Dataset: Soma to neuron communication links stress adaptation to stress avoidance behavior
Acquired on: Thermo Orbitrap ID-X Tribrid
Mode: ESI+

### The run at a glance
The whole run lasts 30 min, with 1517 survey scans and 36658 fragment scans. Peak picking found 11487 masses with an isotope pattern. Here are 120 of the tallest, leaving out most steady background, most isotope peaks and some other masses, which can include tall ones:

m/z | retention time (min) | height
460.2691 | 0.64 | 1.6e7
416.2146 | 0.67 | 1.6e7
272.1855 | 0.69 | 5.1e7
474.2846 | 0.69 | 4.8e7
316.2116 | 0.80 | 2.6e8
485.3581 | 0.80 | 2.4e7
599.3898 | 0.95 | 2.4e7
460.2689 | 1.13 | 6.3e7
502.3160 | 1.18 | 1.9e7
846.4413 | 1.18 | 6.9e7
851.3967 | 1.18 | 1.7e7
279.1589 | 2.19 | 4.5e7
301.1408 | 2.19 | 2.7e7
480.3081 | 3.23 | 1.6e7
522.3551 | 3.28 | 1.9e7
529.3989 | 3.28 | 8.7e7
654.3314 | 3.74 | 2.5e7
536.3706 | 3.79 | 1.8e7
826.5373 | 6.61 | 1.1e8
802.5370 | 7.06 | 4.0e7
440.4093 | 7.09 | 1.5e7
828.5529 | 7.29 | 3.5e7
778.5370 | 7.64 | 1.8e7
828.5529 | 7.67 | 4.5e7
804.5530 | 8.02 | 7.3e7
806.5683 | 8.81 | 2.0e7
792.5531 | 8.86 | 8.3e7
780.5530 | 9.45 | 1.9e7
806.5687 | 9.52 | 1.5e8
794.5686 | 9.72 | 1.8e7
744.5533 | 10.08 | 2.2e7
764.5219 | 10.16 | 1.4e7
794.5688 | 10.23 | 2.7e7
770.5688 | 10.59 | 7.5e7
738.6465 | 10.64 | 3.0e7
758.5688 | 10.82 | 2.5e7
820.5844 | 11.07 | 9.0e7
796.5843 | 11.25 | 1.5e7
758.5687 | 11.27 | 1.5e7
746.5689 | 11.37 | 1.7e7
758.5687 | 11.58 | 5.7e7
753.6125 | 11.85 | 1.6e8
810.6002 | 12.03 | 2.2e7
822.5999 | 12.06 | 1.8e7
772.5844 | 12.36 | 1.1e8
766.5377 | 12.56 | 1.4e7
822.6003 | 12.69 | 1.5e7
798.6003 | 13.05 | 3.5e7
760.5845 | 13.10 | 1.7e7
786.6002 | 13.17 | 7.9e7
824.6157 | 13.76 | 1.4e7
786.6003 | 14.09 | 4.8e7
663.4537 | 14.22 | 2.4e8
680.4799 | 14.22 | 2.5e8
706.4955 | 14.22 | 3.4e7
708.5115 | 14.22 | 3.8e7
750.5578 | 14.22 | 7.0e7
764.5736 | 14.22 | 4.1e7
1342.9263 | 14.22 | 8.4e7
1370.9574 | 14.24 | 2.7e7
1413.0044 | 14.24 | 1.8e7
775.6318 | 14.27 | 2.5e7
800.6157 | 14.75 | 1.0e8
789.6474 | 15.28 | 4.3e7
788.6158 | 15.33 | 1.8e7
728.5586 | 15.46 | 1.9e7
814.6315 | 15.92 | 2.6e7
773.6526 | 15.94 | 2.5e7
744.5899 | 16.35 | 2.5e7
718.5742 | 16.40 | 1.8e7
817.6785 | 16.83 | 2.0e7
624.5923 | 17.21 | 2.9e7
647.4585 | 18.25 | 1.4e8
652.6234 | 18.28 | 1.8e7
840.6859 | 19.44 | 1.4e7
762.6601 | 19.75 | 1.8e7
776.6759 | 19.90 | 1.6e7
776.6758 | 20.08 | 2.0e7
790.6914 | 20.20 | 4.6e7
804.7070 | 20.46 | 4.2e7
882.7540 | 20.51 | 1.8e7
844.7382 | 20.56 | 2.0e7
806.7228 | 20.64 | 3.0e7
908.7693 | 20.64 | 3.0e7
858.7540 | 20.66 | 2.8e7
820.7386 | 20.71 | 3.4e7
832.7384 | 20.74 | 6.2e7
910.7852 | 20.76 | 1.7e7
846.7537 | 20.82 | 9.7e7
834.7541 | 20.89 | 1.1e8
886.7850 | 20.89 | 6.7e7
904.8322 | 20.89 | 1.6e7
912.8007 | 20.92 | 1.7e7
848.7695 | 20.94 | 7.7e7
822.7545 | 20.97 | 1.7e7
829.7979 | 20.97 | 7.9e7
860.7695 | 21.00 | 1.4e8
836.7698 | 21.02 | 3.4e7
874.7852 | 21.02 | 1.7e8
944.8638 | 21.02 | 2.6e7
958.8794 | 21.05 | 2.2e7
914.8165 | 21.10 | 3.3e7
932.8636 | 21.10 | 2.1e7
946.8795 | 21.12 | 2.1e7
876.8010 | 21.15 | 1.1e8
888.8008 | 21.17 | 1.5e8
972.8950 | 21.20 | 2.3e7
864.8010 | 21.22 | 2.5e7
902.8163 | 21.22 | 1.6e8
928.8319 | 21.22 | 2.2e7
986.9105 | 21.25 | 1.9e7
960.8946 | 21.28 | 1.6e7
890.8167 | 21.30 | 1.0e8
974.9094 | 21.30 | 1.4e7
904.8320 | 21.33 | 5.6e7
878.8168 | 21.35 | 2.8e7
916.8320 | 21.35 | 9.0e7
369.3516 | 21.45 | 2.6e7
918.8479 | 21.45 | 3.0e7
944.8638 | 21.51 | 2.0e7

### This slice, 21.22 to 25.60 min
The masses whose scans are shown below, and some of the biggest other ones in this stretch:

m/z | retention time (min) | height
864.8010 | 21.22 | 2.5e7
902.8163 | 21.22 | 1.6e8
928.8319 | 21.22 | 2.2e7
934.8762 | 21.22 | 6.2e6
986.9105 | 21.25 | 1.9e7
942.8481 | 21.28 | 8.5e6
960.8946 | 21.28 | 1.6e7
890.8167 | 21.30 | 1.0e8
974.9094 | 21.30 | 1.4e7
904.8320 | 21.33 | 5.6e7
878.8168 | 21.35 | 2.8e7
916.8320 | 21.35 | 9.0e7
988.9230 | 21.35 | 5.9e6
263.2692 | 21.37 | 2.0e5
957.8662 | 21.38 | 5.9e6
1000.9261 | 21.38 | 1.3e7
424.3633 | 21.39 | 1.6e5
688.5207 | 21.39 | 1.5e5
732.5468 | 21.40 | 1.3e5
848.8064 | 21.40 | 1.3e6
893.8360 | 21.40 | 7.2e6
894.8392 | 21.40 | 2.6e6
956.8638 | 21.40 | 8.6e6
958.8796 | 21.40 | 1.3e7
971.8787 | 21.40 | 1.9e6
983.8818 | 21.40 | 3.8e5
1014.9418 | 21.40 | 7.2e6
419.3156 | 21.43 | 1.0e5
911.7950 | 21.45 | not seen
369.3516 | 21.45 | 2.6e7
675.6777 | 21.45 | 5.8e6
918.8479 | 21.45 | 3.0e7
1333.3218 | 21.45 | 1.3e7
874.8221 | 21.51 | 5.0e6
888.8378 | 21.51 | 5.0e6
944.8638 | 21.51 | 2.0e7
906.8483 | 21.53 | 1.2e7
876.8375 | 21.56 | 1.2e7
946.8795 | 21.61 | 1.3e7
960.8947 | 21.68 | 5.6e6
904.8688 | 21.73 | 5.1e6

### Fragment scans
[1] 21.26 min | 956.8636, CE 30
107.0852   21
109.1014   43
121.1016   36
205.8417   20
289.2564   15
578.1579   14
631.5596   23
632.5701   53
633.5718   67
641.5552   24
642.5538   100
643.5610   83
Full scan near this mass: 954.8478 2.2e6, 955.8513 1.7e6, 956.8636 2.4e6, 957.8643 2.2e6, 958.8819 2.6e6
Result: The ion is C61H114NO6+.

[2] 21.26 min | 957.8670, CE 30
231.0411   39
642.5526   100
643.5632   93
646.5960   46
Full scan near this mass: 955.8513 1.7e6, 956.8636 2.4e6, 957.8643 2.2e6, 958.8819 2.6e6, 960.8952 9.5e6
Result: The ion is C61H114NO6+. The selected precursor is its M+1 isotope peak.

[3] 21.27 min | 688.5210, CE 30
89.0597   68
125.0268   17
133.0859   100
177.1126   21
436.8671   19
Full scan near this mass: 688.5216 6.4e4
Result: Tentatively CCCCCCCCCCCCOCCOCCOCCOCCOCCOCCOCCOCCOCCOCCOCCO or a related isomer (C34H70O12, [M+NH4]+).

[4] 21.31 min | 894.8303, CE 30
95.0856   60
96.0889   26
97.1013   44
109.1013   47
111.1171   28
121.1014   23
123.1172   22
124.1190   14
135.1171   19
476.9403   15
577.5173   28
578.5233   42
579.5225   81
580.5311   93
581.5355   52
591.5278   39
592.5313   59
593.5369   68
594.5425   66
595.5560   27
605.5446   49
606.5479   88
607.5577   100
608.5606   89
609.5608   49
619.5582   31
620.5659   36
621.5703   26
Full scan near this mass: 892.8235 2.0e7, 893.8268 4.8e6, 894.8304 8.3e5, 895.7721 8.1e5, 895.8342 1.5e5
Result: Ion formula probably C56H110NO6+. The selected precursor is its M+2 isotope peak.

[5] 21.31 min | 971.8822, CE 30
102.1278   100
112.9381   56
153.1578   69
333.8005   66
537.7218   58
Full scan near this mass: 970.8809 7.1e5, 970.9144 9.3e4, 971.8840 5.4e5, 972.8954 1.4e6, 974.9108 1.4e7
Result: Ion formula probably C62H116NO6+. The selected precursor is its M+1 isotope peak.

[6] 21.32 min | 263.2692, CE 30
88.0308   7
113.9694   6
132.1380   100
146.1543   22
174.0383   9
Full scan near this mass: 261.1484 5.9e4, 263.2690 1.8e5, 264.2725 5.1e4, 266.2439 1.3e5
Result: Ion formula probably C14H35N2O2+. This scan alone may not settle the call.

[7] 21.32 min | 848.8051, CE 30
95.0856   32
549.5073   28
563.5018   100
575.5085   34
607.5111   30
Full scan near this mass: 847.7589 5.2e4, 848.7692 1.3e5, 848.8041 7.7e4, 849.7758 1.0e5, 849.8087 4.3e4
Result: Ion formula probably C54H106NO5+. The spectrum may be mixed.

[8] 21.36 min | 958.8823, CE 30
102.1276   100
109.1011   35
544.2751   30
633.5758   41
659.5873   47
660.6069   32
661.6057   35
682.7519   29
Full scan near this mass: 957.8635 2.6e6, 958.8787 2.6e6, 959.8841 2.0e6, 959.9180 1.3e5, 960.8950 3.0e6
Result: The ion is C61H116NO6+. This scan alone may not settle the call.

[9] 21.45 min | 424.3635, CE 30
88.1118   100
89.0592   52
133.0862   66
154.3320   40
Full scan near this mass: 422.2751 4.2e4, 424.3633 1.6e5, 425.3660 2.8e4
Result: Ion formula probably C22H50NO6+. Likely class: Organooxygen compounds. This scan alone may not settle the call.

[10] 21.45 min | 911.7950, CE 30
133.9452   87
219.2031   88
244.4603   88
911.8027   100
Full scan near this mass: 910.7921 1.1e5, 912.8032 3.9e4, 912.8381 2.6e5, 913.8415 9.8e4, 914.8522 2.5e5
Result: Ion formula probably C57H106NaO6+. The selected precursor is its M+2 isotope peak.

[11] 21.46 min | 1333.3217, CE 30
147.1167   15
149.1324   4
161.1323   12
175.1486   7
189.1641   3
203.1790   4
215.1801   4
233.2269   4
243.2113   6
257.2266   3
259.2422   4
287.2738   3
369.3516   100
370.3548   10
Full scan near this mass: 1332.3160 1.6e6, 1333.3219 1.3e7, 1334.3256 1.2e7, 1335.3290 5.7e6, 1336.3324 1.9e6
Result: Low-mass fragments fit 161.1323 C12H17+, 147.1167 C11H15+.

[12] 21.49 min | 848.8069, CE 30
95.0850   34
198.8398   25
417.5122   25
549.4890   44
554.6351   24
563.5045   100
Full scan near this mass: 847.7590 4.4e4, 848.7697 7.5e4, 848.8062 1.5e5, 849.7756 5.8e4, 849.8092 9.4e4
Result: Ion formula probably C54H106NO5+.

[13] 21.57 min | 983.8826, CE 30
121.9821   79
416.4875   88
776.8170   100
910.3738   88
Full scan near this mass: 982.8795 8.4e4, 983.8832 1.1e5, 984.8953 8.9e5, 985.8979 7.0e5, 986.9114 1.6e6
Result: Ion formula probably C63H116NO6+. The selected precursor is its M+1 isotope peak.

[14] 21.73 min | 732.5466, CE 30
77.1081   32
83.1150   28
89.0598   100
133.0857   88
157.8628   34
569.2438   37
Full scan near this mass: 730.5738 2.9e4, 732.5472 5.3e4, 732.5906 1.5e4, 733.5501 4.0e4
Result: Ion formula probably C36H78NO13+.
Structure candidates for C36H74O13 [M+NH4]+, most likely first:
- CCCCCCCCCCCCOCCOCCOCCOCCOCCOCCOCCOCCOCCOCCOCCOCCO: 30%
- CCCCCCCOCCOCCOCCOCCOCCOCCOCCOCCOCCOCCOCCOCCOCCCCC: 3%
- CCCCCCOCCOCCOCCOCCOCCOCCOCCOCCOCCOCCOCCOCCOCCCCCC: 3%
- something else: 64%

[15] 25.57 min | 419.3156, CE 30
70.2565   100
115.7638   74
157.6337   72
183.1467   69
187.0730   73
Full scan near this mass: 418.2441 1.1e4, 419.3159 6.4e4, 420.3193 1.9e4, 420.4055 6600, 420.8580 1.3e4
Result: The ion is C26H43O4+. This scan alone may not settle the call. Some main peaks are unassigned, so the spectrum may be mixed.

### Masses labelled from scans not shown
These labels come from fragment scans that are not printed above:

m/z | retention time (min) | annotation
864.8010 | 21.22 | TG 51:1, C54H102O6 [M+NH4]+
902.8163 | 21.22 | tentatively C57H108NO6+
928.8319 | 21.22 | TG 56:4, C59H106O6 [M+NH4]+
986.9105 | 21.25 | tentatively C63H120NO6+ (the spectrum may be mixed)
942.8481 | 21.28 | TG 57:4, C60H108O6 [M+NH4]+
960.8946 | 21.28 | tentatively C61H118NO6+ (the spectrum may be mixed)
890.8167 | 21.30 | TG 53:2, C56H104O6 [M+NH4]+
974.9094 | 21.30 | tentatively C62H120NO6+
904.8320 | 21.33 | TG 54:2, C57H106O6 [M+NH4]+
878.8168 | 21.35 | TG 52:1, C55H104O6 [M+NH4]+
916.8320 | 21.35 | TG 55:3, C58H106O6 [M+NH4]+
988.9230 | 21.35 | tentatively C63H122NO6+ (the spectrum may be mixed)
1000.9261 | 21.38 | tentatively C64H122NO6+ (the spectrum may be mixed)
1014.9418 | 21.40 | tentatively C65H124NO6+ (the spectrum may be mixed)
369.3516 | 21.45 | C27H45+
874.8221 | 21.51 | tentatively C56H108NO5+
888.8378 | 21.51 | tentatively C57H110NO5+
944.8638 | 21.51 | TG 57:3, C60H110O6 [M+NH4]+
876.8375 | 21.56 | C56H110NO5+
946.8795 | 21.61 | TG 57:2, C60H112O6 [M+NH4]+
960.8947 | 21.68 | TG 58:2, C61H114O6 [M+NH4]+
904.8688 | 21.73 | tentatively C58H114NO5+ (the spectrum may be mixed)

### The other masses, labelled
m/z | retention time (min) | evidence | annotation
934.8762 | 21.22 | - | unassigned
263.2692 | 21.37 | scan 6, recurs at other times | tentatively C14H35N2O2+ (perhaps background, or a peak's tail)
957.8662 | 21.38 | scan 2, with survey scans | probably an isotope peak of 956.8638
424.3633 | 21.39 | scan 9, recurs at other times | tentatively C22H50NO6+ (perhaps background, or a peak's tail)
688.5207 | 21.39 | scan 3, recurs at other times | tentatively CCCCCCCCCCCCOCCOCCOCCOCCOCCOCCOCCOCCOCCOCCOCCO or an isomer, C34H70O12 [M+NH4]+, usually a lab contaminant (perhaps background, or a peak's tail)
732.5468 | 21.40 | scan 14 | tentatively C36H78NO13+
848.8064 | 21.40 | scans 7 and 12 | tentatively C54H106NO5+ (the spectrum may be mixed)
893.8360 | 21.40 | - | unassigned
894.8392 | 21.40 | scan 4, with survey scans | probably an isotope peak of 893.8360
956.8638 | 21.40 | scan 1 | probably C61H114NO6+
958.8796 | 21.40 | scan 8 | probably C61H116NO6+
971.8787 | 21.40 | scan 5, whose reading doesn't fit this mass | unassigned
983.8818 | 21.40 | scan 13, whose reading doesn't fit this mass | unassigned
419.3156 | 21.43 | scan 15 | probably C26H43O4+ (the spectrum may be mixed)
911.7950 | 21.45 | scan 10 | perhaps an isotope peak of C57H106NaO6+ (not in the survey scan, so doubtful)
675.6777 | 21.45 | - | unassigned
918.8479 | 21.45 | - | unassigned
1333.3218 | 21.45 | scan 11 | unassigned
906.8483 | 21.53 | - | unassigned